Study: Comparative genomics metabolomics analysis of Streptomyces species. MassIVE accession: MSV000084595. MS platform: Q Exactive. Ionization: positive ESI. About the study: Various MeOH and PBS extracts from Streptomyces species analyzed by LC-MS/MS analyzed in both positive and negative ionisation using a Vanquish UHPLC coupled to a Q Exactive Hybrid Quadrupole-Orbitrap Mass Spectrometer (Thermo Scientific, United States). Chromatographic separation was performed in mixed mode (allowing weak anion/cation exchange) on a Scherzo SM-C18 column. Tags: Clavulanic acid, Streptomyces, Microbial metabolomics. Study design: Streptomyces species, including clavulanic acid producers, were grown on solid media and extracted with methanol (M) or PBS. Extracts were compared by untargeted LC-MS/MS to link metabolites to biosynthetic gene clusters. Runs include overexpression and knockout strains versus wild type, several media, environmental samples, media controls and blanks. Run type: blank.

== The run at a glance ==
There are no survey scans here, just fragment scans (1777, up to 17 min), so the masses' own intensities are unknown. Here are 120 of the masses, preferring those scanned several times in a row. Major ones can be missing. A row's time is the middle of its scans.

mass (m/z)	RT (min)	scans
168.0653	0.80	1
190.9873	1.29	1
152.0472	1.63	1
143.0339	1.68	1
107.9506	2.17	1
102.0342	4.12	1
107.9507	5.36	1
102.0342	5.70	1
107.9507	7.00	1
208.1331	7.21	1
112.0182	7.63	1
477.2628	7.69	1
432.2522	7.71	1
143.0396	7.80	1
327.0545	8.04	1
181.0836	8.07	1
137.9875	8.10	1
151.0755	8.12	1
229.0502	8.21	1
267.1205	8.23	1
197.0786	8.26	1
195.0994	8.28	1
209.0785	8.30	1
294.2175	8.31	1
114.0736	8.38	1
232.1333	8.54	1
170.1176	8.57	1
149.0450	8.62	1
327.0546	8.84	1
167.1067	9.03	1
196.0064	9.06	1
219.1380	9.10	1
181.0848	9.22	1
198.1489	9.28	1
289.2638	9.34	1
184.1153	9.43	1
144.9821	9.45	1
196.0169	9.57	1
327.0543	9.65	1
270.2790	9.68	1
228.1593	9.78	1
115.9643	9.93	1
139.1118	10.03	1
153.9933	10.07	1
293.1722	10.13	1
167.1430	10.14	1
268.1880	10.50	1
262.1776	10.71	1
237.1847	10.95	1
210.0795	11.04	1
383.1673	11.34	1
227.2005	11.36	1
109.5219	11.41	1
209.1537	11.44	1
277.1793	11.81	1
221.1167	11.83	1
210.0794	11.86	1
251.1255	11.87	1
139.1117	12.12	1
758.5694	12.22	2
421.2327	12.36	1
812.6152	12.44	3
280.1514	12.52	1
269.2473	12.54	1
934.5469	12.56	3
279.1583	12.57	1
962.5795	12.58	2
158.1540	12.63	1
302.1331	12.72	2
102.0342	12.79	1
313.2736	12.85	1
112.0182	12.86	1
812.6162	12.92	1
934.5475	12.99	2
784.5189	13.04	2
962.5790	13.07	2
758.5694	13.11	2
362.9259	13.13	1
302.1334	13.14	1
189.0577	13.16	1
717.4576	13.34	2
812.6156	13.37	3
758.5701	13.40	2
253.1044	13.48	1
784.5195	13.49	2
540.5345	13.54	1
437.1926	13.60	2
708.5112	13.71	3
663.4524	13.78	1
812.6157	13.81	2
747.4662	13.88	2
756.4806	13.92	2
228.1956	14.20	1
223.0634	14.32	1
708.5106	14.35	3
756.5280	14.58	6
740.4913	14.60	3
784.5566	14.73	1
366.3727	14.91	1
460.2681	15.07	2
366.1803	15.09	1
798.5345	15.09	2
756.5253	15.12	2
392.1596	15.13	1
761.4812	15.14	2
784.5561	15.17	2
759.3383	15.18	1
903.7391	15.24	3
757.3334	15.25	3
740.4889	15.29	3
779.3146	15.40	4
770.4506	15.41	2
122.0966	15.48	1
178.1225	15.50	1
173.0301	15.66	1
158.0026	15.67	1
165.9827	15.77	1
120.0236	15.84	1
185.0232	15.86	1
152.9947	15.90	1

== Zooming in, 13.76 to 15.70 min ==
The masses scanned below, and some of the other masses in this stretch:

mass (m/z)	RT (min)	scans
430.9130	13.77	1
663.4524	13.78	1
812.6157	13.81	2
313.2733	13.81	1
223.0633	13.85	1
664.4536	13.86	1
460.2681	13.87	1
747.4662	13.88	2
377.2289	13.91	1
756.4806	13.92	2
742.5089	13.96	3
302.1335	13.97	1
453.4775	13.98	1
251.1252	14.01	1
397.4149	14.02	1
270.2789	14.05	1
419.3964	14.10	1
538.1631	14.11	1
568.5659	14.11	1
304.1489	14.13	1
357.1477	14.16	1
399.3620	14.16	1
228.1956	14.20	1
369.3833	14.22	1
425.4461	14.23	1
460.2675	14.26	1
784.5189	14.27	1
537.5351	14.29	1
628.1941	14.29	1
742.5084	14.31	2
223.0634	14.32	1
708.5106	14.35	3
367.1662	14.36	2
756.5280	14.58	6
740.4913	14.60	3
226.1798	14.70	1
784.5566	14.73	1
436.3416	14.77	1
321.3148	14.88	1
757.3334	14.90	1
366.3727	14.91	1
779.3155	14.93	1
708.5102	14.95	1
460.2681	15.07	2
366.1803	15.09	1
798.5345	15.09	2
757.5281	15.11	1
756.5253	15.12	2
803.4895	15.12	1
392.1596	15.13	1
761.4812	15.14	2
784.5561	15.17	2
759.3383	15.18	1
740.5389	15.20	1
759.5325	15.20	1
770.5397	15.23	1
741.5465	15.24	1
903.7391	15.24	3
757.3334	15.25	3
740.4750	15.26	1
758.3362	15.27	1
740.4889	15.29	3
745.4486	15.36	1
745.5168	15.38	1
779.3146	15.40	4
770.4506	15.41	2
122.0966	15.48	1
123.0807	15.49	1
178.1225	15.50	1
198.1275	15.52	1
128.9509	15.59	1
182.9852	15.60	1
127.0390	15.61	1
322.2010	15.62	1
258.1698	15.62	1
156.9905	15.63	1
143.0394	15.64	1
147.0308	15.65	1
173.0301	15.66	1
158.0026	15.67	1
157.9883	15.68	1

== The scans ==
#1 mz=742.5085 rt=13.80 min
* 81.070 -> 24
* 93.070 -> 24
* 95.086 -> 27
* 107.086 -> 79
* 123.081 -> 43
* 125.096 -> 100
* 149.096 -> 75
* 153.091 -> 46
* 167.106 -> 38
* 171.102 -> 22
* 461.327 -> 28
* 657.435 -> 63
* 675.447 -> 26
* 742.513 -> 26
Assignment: [M+NH4]+ of C40H68O11; best candidate, uncertain: Nigericin, COC1CC(CC2CCC(C)C(C(C)C(=O)O)O2)OC2(OC(C)(C3CCC(C)(C4OC(C5OC(O)(CO)C(C)CC5C)CC4C)O3)CC2C)C1C.
Ranked candidates for C40H68O11 [M+NH4]+:
  Nigericin, COC1CC(CC2CCC(C)C(C(C)C(=O)O)O2)OC2(OC(C)(C3CCC(C)(C4OC(C5OC(O)(CO)C(C)CC5C)CC4C)O3)CC2C)C1C: 0.53
  Abierixin, COC1CC(CC(O)CCC(C)C=C(C)C(=O)O)OC2(OC(C)(C3CCC(C)(C4OC(C5OC(O)(CO)C(C)CC5C)CC4C)O3)CC2C)C1C: 0.12
  CC1CC(C)C(O)(CO)OC1C1CC(C)C(C2(C)CCC(C3(C)CC(C)C4(OC(CC5CCC(C)C(C(C)C(=O)O)O5)CC(CO)C4C)O3)O2)O1: 0.04
  none of these: 0.31
Peak formulas, by exact mass:
  81.070 C6H9+
  93.070 C7H9+
  95.086 C7H11+
  107.086 C8H11+
  123.081 C8H11O+
  125.096 C8H13O+
  149.096 C10H13O+
  153.091 C9H13O2+
  167.106 C10H15O2+
  171.102 C9H15O3+
  461.327 C28H45O5+
  675.447 C39H63O9+
  742.513 C40H72NO11+ precursor

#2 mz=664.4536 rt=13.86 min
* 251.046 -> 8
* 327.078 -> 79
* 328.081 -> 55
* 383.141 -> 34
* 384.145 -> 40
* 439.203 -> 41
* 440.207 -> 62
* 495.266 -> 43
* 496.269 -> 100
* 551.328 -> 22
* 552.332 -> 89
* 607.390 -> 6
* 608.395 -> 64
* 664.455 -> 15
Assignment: Unknown.

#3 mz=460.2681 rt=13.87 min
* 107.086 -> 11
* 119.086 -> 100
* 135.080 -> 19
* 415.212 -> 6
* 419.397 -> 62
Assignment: Low-mass fragments fit 135.080 C9H11O+, 119.086 C9H11+, 107.086 C8H11+.

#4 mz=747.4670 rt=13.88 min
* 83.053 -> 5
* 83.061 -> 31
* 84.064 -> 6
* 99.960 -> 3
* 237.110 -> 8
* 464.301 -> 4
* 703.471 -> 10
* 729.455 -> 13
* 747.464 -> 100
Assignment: Tentative composition C40H68NaO11+. Another ion of the same compound would help confirm this.

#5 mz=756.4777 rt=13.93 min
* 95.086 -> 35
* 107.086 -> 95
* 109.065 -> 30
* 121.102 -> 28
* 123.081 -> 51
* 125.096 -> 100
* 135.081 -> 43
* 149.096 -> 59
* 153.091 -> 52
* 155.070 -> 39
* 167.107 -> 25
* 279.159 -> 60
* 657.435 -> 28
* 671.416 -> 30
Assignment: Low-mass fragments fit 155.070 C8H11O3+, 149.096 C10H13O+, 135.081 C9H11O+, 125.096 C8H13O+, 123.081 C8H11O+, 121.102 C9H13+, 109.065 C7H9O+, 107.086 C8H11+, 95.086 C7H11+.

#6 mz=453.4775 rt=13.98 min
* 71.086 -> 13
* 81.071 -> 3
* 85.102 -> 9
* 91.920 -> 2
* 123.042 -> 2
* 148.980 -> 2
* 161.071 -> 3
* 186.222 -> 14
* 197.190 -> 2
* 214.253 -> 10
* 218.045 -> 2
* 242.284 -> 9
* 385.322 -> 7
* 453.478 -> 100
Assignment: Tentatively 1-dodecyl-3-hexadecylurea, CCCCCCCCCCCCCCCCNC(=O)NCCCCCCCCCCCC or a related isomer (C29H60N2O, [M+H]+). Likely class: Organic carbonic acids and derivatives.
Peak formulas, by exact mass:
  71.086 C5H11+
  81.071 C6H9+
  85.102 C6H13+
  186.222 C12H28N+
  197.190 C13H25O+
  214.253 C14H32N+
  242.284 C16H36N+
  453.478 C29H61N2O+ precursor

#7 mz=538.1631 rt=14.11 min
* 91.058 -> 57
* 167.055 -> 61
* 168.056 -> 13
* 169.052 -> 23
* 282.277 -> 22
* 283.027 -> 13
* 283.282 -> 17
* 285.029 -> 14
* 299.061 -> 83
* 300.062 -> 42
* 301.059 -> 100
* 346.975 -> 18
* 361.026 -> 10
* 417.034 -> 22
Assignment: Unknown.

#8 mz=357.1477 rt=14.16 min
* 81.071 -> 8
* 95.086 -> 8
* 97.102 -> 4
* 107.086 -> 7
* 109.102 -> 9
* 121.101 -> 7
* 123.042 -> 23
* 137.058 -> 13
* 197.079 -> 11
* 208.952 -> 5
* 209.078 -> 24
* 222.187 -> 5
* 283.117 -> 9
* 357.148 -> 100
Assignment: Low-mass fragments fit 121.101 C9H13+, 109.102 C8H13+, 107.086 C8H11+, 95.086 C7H11+, 81.071 C6H9+.

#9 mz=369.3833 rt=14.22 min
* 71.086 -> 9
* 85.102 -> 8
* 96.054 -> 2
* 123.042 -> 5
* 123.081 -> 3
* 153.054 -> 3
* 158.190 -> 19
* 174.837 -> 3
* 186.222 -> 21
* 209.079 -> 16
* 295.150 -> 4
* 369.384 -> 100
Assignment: [M+H]+ of C23H48N2O; probably 1-decyl-3-dodecylurea, CCCCCCCCCCCCNC(=O)NCCCCCCCCCC or a near isomer. Likely class: Organic carbonic acids and derivatives.
Peak formulas, by exact mass:
  71.086 C5H11+
  85.102 C6H13+
  123.081 C8H11O+
  158.190 C10H24N+
  186.222 C12H28N+
  369.384 C23H49N2O+ precursor

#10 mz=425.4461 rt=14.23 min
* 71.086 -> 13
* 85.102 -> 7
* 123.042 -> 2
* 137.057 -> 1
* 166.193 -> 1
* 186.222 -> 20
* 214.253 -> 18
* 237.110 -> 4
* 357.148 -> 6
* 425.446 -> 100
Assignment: [M+H]+ of C27H56N2O; probably 1-dodecyl-3-tetradecylurea, CCCCCCCCCCCCCCNC(=O)NCCCCCCCCCCCC or a near isomer. Likely class: Organic carbonic acids and derivatives.
Peak formulas, by exact mass:
  71.086 C5H11+
  85.102 C6H13+
  186.222 C12H28N+
  214.253 C14H32N+
  425.446 C27H57N2O+ precursor

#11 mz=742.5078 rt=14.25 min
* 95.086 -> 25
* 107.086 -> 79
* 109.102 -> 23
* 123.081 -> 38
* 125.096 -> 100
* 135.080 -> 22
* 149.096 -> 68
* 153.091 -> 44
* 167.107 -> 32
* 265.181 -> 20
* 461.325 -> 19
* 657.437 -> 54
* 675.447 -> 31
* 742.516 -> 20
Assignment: [M+NH4]+ of C40H68O11; best candidate, uncertain: Nigericin, COC1CC(CC2CCC(C)C(C(C)C(=O)O)O2)OC2(OC(C)(C3CCC(C)(C4OC(C5OC(O)(CO)C(C)CC5C)CC4C)O3)CC2C)C1C.
Ranked candidates for C40H68O11 [M+NH4]+:
  Nigericin, COC1CC(CC2CCC(C)C(C(C)C(=O)O)O2)OC2(OC(C)(C3CCC(C)(C4OC(C5OC(O)(CO)C(C)CC5C)CC4C)O3)CC2C)C1C: 0.53
  Abierixin, COC1CC(CC(O)CCC(C)C=C(C)C(=O)O)OC2(OC(C)(C3CCC(C)(C4OC(C5OC(O)(CO)C(C)CC5C)CC4C)O3)CC2C)C1C: 0.12
  CC1CC(C)C(O)(CO)OC1C1CC(C)C(C2(C)CCC(C3(C)CC(C)C4(OC(CC5CCC(C)C(C(C)C(=O)O)O5)CC(CO)C4C)O3)O2)O1: 0.04
  none of these: 0.31
Peak formulas, by exact mass:
  95.086 C7H11+
  107.086 C8H11+
  109.102 C8H13+
  123.081 C8H11O+
  125.096 C8H13O+
  135.080 C9H11O+
  149.096 C10H13O+
  153.091 C9H13O2+
  167.107 C10H15O2+
  265.181 C16H25O3+
  657.437 C39H61O8+
  675.447 C39H63O9+
  742.516 C40H72NO11+ precursor

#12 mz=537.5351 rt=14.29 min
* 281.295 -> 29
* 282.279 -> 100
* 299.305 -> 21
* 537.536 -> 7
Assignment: [M+H]+ of C34H68N2O2; probably N-[2-(hexadecanoylamino)ethyl]hexadecanamide, CCCCCCCCCCCCCCCC(=O)NCCNC(=O)CCCCCCCCCCCCCCC or a near isomer. Likely class: Fatty Acyls.
Peak formulas, by exact mass:
  281.295 C18H37N2+
  282.279 C18H36NO+
  299.305 C18H39N2O+
  537.536 C34H69N2O2+ precursor

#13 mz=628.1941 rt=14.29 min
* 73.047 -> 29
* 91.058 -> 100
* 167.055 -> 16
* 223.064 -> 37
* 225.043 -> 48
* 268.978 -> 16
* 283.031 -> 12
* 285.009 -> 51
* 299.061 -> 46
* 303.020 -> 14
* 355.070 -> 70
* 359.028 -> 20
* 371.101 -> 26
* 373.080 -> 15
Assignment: Likely siloxane background ion.

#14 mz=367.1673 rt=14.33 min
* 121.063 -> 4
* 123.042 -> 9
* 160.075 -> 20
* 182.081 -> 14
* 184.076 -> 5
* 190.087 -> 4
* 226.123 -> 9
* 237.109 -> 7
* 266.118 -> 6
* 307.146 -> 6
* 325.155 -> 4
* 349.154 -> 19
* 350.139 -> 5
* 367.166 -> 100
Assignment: Precursor loses C2H4O2 to 307.146.

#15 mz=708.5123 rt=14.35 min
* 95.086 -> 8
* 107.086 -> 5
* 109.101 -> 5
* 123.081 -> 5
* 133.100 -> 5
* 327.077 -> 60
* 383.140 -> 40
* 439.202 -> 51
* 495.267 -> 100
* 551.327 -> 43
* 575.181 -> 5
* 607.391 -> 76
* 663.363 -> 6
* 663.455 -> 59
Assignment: Low-mass fragments fit 123.081 C8H11O+, 107.086 C8H11+, 95.086 C7H11+.

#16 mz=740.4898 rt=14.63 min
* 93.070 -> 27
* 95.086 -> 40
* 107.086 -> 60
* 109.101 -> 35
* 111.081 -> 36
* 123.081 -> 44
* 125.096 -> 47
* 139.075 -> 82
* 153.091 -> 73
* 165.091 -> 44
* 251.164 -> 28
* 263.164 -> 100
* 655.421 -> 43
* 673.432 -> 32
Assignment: Low-mass fragments fit 125.096 C8H13O+, 123.081 C8H11O+, 111.081 C7H11O+, 109.101 C8H13+, 107.086 C8H11+, 95.086 C7H11+, 93.070 C7H9+.

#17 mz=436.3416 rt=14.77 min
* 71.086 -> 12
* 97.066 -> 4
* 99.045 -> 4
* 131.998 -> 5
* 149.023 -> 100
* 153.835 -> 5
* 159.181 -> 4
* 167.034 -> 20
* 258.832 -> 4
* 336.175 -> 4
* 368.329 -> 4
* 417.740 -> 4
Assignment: C26H46NO4+; most likely C26H42O4 as [M+NH4]+. No structure assigned. Likely class: Benzene and substituted derivatives.
Ranked candidates for C26H42O4 [M+NH4]+:
  Dinonyl phthalate, CCCCCCCCCOC(=O)c1ccccc1C(=O)OCCCCCCCCC: 0.11
  Octyl decyl phthalate, CCCCCCCCCCOC(=O)c1ccccc1C(=O)OCCCCCCCC: 0.05
  1-O-heptyl 2-O-undecyl benzene-1,2-dicarboxylate, CCCCCCCCCCCOC(=O)c1ccccc1C(=O)OCCCCCCC: 0.04
  bis(2-ethylheptyl) benzene-1,2-dicarboxylate, CCCCCC(CC)COC(=O)c1ccccc1C(=O)OCC(CC)CCCCC: 0.03
  none of these: 0.77
Peak formulas, by exact mass:
  71.086 C5H11+
  97.066 C6H9O+
  99.045 C5H7O2+
  149.023 C8H5O3+
  167.034 C8H7O4+

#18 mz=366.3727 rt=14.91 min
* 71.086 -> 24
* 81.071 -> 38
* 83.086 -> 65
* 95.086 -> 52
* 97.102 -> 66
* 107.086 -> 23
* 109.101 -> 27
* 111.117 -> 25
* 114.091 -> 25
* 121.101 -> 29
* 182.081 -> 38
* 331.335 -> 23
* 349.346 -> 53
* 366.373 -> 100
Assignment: C24H48NO+; most likely C24H47NO as [M+H]+. No structure assigned. Likely class: Fatty Acyls.
Peak formulas, by exact mass:
  71.086 C5H11+
  81.071 C6H9+
  83.086 C6H11+
  95.086 C7H11+
  97.102 C7H13+
  107.086 C8H11+
  109.101 C8H13+
  111.117 C8H15+
  114.091 C6H12NO+
  121.101 C9H13+
  349.346 C24H45O+
  366.373 C24H48NO+ precursor

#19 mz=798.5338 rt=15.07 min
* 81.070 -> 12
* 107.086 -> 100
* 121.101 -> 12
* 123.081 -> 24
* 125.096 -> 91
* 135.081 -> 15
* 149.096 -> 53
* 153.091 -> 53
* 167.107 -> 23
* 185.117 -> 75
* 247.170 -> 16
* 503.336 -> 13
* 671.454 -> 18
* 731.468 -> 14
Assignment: Tentatively COC(=O)C(C)C1OC(CC2CC(OC)C(C)C3(O2)OC(C)(C2CCC(C)(C4OC(C5OC(O)(COC(C)=O)C(C)CC5C)CC4C)O2)CC3C)CCC1C or a related isomer (C43H72O12, [M+NH4]+).
Ranked candidates for C43H72O12 [M+NH4]+:
  COC(=O)C(C)C1OC(CC2CC(OC)C(C)C3(O2)OC(C)(C2CCC(C)(C4OC(C5OC(O)(COC(C)=O)C(C)CC5C)CC4C)O2)CC3C)CCC1C: 0.27
  COC1CC(CC2CCC(C)C(C(C)C(=O)O)O2)OC2(OC(C)(C3CCC(C)(C4OC(C5OC(COC(C)=O)(OC)C(C)CC5C)CC4C)O3)CC2C)C1C (in silico): 0.03
  none of these: 0.70
Peak formulas, by exact mass:
  81.070 C6H9+
  107.086 C8H11+
  121.101 C9H13+
  123.081 C8H11O+
  125.096 C8H13O+
  135.081 C9H11O+
  149.096 C10H13O+
  153.091 C9H13O2+
  167.107 C10H15O2+
  185.117 C10H17O3+
  247.170 C16H23O2+
  671.454 C40H63O8+

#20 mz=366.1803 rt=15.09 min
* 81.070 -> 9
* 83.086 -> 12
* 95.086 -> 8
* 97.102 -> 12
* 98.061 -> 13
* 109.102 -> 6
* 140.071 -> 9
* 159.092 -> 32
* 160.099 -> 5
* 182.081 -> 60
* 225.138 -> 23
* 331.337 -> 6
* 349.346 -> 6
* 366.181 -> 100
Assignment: Candidate ion formulas, none certain: C21H24N3O3+, score 0.57. The first would be C21H23N3O3 as [M+H]+. Under C21H24N3O3+: fragment formulas: 225.138 C15H17N2+, 182.081 C9H12NO3+, 159.092 C10H11N2+, 140.071 C7H10NO2+, 109.102 C8H13+, 98.061 C5H8NO+, 97.102 C7H13+, 95.086 C7H11+, 83.086 C6H11+, 81.070 C6H9+.

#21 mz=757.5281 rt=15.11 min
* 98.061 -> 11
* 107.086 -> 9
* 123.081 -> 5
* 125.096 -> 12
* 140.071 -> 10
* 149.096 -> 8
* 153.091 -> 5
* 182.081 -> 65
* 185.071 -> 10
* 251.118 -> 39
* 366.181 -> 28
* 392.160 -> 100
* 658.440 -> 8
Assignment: Composition C41H74NO11+; not identified further. What was isolated is the M+1 isotope of that ion.

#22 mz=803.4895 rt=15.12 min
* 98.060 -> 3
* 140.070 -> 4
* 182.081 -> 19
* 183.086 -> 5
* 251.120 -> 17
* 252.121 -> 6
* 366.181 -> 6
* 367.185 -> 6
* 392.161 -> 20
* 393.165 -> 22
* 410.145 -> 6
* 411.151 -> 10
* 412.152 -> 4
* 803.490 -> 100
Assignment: Appears at about the same time as scan 19, and the two masses fit one molecule, C43H72O12, as [M+NH4]+ there and [M+Na]+ here. The ion is then C43H72NaO12+.

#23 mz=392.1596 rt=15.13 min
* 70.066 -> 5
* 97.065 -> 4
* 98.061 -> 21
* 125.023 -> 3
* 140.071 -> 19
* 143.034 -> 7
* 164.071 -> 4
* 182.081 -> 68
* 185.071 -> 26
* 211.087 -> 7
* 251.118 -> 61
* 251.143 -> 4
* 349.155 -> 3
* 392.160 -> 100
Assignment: Tentative composition C22H22N3O4+.
Peak formulas, by exact mass:
  70.066 C4H8N+
  97.065 C6H9O+
  98.061 C5H8NO+
  125.023 C6H5O3+
  140.071 C7H10NO2+
  143.034 C6H7O4+
  164.071 C9H10NO2+
  182.081 C9H12NO3+
  185.071 C11H9N2O+
  211.087 C13H11N2O+
  251.118 C16H15N2O+
  251.143 C18H19O+
  349.155 C21H21N2O3+
  392.160 C22H22N3O4+ precursor

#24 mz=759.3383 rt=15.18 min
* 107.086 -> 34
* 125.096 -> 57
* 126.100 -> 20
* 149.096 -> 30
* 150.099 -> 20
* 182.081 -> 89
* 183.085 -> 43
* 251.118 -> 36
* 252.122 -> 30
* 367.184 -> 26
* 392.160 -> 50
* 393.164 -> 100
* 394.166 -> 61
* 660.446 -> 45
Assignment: Low-mass fragments fit 149.096 C10H13O+, 125.096 C8H13O+, 107.086 C8H11+.

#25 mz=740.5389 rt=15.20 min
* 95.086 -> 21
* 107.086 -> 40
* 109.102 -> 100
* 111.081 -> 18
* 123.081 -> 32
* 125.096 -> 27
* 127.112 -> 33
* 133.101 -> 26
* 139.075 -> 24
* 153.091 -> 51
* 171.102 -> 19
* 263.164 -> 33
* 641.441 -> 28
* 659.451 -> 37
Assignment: Low-mass fragments fit 171.102 C9H15O3+, 133.101 C10H13+, 127.112 C8H15O+, 125.096 C8H13O+, 123.081 C8H11O+, 111.081 C7H11O+, 109.102 C8H13+, 107.086 C8H11+, 95.086 C7H11+.

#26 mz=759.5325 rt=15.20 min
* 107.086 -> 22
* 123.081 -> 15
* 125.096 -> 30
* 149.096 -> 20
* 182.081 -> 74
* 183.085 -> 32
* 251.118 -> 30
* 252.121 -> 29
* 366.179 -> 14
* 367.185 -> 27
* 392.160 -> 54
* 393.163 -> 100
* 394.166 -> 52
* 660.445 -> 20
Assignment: Low-mass fragments fit 149.096 C10H13O+, 125.096 C8H13O+, 123.081 C8H11O+, 107.086 C8H11+.

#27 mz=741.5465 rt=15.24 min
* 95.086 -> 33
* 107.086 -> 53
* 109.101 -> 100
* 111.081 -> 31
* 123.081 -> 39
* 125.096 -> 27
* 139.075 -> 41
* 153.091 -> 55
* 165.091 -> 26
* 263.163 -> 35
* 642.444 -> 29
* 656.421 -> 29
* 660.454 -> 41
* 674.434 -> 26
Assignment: Low-mass fragments fit 153.091 C9H13O2+, 125.096 C8H13O+, 123.081 C8H11O+, 111.081 C7H11O+, 109.101 C8H13+, 107.086 C8H11+, 95.086 C7H11+.

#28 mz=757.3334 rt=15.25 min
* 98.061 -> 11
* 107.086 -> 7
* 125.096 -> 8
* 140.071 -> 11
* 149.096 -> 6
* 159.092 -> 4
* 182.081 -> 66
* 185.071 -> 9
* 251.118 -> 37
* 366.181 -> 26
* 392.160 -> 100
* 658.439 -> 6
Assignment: Candidate ion formulas, none certain: C30H53N4O18+, score 0.10. Low-mass fragments fit 149.096 C10H13O+, 140.071 C7H10NO2+, 125.096 C8H13O+, 107.086 C8H11+, 98.061 C5H8NO+.

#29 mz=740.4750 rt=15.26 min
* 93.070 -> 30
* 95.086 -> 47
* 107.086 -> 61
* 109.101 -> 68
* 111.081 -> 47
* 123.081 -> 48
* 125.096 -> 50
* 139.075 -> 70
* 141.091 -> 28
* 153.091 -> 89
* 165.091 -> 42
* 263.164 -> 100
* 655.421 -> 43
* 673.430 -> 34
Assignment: Low-mass fragments fit 141.091 C8H13O2+, 125.096 C8H13O+, 123.081 C8H11O+, 111.081 C7H11O+, 109.101 C8H13+, 107.086 C8H11+, 95.086 C7H11+, 93.070 C7H9+.

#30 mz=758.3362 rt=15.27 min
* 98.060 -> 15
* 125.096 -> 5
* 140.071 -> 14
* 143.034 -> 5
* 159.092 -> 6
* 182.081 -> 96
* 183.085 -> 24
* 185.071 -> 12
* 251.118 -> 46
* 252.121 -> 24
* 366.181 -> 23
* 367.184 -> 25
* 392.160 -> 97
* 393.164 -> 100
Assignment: Low-mass fragments fit 159.092 C10H11N2+, 143.034 C6H7O4+, 140.071 C7H10NO2+, 98.060 C5H8NO+.

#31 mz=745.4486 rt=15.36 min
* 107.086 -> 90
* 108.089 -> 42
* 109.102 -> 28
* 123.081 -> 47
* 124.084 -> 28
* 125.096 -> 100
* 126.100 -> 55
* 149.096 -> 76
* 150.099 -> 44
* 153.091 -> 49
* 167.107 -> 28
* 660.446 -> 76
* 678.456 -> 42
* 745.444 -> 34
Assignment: C40H66NaO11+; most likely C40H66O11 as [M+Na]+. No structure assigned. Another ion of the same compound would help confirm this.
Peak formulas, by exact mass:
  107.086 C8H11+
  109.102 C8H13+
  123.081 C8H11O+
  125.096 C8H13O+
  149.096 C10H13O+
  153.091 C9H13O2+
  167.107 C10H15O2+
  660.446 C35H64O11+•
  745.444 C40H66NaO11+ precursor

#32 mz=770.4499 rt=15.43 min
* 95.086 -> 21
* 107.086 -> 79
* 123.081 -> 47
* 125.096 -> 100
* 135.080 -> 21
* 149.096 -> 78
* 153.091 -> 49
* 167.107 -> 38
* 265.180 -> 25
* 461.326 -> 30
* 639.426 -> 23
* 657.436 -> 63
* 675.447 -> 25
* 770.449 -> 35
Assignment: Low-mass fragments fit 149.096 C10H13O+, 135.080 C9H11O+, 125.096 C8H13O+, 123.081 C8H11O+, 107.086 C8H11+, 95.086 C7H11+.

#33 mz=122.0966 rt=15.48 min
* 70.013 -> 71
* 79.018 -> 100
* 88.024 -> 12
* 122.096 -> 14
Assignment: Tentative composition C8H12N+. This spectrum alone may not be enough to confirm it. Some main peaks are unassigned, so the spectrum may be mixed.

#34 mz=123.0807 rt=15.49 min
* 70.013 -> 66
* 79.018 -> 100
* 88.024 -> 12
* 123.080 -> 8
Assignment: C8H11O+; most likely C8H10O as [M+H]+. No structure assigned.
Ranked candidates for C8H10O [M+H]+:
  4-Methylbenzyl alcohol, Cc1ccc(CO)cc1: 0.11
  2-Methylbenzyl alcohol, Cc1ccccc1CO: 0.05
  2-Phenylethanol, OCCc1ccccc1: 0.05
  Benzyl methyl ether, COCc1ccccc1: 0.04
  1-Phenylethanol, CC(O)c1ccccc1: 0.04
  none of these: 0.71
Peak formulas, by exact mass:
  79.018 C5H3O+
  123.080 C8H11O+ precursor

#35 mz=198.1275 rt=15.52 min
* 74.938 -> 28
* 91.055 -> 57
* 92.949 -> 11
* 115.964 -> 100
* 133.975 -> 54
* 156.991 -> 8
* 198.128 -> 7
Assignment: Composition C14H16N+; not identified further. Some main peaks are unassigned, so the spectrum may be mixed.

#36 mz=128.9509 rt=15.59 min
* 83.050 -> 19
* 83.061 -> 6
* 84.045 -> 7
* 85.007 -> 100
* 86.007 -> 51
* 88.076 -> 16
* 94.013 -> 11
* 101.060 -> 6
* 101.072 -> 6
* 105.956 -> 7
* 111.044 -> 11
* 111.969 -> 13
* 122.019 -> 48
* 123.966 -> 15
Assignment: Not annotated.

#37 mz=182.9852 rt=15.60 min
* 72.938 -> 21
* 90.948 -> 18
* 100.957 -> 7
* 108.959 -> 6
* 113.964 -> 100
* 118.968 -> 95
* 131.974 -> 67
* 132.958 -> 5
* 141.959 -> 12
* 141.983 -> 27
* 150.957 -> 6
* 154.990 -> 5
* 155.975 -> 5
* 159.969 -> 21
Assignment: Likely inorganic or metal-containing ion.

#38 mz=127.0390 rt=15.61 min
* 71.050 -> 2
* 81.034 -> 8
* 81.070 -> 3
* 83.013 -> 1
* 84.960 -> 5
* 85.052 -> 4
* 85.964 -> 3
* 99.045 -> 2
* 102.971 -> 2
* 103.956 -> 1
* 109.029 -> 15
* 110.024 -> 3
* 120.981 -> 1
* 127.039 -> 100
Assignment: Composition C6H7O3+; not identified further. A better scan would help confirm this.
Peak formulas, by exact mass:
  71.050 C4H7O+
  81.034 C5H5O+
  83.013 C4H3O2+
  99.045 C5H7O2+
  109.029 C6H5O2+
  127.039 C6H7O3+ precursor

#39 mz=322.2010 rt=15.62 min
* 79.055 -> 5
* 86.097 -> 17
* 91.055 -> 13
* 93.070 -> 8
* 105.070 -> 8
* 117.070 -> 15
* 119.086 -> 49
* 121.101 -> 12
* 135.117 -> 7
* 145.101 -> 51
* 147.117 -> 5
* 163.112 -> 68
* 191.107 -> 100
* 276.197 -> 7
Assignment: [M+H]+ of C18H27NO4; probably CFA-L-isoleucine, CCC1C=C(C(=O)NC(C(=O)O)C(C)CC)C2CCC(=O)C2C1 or a near isomer. Likely class: Carboxylic acids and derivatives.
Ranked candidates for C18H27NO4 [M+H]+:
  CFA-L-isoleucine, CCC1C=C(C(=O)NC(C(=O)O)C(C)CC)C2CCC(=O)C2C1: 0.44
  none of these: 0.56
Peak formulas, by exact mass:
  79.055 C6H7+
  86.097 C5H12N+
  91.055 C7H7+
  93.070 C7H9+
  105.070 C8H9+
  117.070 C9H9+
  119.086 C9H11+
  121.101 C9H13+
  135.117 C10H15+
  145.101 C11H13+
  147.117 C11H15+
  163.112 C11H15O+
  191.107 C12H15O2+
  276.197 C17H26NO2+

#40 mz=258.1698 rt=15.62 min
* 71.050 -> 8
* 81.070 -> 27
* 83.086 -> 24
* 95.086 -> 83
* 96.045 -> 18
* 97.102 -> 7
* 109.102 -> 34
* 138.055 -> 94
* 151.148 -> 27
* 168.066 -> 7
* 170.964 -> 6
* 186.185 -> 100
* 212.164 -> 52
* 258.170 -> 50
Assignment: C13H24NO4+; most likely C13H23NO4 as [M+H]+. No structure assigned. Likely class: Carboxylic acids and derivatives.
Peak formulas, by exact mass:
  71.050 C4H7O+
  81.070 C6H9+
  83.086 C6H11+
  95.086 C7H11+
  96.045 C5H6NO+
  97.102 C7H13+
  109.102 C8H13+
  138.055 C7H8NO2+
  151.148 C11H19+
  186.185 C11H24NO+
  212.164 C12H22NO2+
  258.170 C13H24NO4+ precursor

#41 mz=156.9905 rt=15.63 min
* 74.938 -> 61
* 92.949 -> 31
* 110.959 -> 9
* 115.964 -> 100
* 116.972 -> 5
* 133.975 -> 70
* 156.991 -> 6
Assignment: Likely inorganic or metal-containing ion.

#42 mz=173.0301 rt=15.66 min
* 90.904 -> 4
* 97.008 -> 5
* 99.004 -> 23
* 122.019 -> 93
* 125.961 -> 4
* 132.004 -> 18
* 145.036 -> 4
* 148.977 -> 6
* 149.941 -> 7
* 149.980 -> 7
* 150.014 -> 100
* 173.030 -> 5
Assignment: Likely inorganic or metal-containing ion. A better scan would help confirm this.

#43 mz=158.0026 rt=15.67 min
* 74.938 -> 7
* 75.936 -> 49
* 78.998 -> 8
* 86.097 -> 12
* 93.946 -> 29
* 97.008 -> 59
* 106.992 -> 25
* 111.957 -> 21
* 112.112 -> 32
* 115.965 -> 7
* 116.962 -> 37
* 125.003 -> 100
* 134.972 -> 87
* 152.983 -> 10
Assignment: No confident match or formula.

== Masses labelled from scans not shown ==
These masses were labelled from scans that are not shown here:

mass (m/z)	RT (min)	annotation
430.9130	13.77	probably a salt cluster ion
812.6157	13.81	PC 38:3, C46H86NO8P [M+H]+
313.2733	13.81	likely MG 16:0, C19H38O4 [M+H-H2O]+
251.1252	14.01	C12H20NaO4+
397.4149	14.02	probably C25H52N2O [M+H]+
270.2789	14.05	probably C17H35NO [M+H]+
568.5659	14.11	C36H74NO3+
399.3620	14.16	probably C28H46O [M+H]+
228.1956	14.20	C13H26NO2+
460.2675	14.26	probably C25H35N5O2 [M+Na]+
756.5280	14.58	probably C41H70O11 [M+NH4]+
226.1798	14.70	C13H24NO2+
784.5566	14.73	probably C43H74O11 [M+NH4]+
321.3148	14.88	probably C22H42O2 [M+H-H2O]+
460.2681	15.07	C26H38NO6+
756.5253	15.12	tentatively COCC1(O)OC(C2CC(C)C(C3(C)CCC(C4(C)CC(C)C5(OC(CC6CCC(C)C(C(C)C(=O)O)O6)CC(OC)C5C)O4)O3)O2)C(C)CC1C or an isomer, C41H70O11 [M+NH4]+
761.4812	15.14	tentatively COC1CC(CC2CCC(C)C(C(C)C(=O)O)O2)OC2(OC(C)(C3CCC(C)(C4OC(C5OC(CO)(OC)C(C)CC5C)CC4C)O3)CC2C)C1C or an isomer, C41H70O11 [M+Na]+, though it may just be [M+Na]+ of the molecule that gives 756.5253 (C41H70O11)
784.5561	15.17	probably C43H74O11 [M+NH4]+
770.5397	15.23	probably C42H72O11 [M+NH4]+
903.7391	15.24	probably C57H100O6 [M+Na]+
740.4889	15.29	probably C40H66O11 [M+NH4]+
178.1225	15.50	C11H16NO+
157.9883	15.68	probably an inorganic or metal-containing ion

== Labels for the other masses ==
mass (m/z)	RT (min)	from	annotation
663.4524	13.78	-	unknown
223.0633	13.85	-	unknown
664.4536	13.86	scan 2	unknown
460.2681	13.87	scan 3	unknown
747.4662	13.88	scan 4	tentatively C40H68NaO11+
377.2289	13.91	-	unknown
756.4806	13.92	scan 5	unknown
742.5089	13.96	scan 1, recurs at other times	tentatively Nigericin, C40H68O11 [M+NH4]+ (perhaps background, or a peak's tail)
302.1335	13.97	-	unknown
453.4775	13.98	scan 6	tentatively 1-dodecyl-3-hexadecylurea or an isomer, C29H60N2O [M+H]+, usually a lab contaminant
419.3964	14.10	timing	probably [M+Na]+ of the molecule that gives 397.4149 (C25H52N2O)
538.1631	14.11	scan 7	unknown
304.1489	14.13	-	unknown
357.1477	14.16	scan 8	unknown
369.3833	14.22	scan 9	likely 1-decyl-3-dodecylurea or an isomer, C23H48N2O [M+H]+, usually a lab contaminant
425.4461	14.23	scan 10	likely 1-dodecyl-3-tetradecylurea or an isomer, C27H56N2O [M+H]+, usually a lab contaminant
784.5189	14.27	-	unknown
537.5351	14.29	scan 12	likely N-[2-(hexadecanoylamino)ethyl]hexadecanamide or an isomer, C34H68N2O2 [M+H]+, usually a lab contaminant
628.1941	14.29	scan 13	probably a siloxane background ion
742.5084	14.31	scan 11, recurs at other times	tentatively Nigericin, C40H68O11 [M+NH4]+ (perhaps background, or a peak's tail)
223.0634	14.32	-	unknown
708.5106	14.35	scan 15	unknown
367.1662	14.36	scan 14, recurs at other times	unknown (perhaps background, or a peak's tail)
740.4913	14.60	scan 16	unknown
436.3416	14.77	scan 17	probably C26H42O4 [M+NH4]+
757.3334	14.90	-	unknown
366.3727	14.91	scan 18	probably C24H47NO [M+H]+
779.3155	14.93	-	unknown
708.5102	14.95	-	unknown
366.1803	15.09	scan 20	unknown
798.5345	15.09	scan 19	tentatively COC(=O)C(C)C1OC(CC2CC(OC)C(C)C3(O2)OC(C)(C2CCC(C)(C4OC(C5OC(O)(COC(C)=O)C(C)CC5C)CC4C)O2)CC3C)CCC1C or an isomer, C43H72O12 [M+NH4]+
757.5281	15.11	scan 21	perhaps an isotope peak of C41H74NO11+
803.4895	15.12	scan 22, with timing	probably [M+Na]+ of the molecule that gives 798.5345 (C43H72O12)
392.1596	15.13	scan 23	tentatively C22H22N3O4+
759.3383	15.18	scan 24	unknown
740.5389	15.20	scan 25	unknown
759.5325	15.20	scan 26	unknown
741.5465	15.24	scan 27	unknown
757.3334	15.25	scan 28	unknown
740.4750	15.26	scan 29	unknown
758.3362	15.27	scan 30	unknown
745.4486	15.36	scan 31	probably C40H66O11 [M+Na]+
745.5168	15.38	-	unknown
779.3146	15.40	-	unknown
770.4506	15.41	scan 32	unknown
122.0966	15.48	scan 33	tentatively C8H12N+ (the spectrum may be mixed)
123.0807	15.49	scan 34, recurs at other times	probably C8H10O [M+H]+ (perhaps background, or a peak's tail)
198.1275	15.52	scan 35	probably C14H16N+ (the spectrum may be mixed)
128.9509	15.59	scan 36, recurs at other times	unknown (perhaps background, or a peak's tail)
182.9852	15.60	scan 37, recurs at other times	probably an inorganic or metal-containing ion (perhaps background, or a peak's tail)
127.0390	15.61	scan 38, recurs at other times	probably C6H7O3+ (perhaps background, or a peak's tail)
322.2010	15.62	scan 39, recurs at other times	likely CFA-L-isoleucine or an isomer, C18H27NO4 [M+H]+ (perhaps background, or a peak's tail)
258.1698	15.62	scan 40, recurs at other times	probably C13H23NO4 [M+H]+ (perhaps background, or a peak's tail)
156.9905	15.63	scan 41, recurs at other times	probably an inorganic or metal-containing ion (perhaps background, or a peak's tail)
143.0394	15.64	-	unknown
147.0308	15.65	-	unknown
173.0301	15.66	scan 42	probably an inorganic or metal-containing ion
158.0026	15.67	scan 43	unknown

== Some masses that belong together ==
- At 14.02 min, 2 masses probably come from one molecule, C25H52N2O: 397.4149 [M+H]+ and 419.3964 [M+Na]+.
- At 15.09 min, 2 masses probably come from one molecule, tentatively COC(=O)C(C)C1OC(CC2CC(OC)C(C)C3(O2)OC(C)(C2CCC(C)(C4OC(C5OC(O)(COC(C)=O)C(C)CC5C)CC4C)O2)CC3C)CCC1C or an isomer (C43H72O12): 798.5345 [M+NH4]+ and 803.4895 [M+Na]+.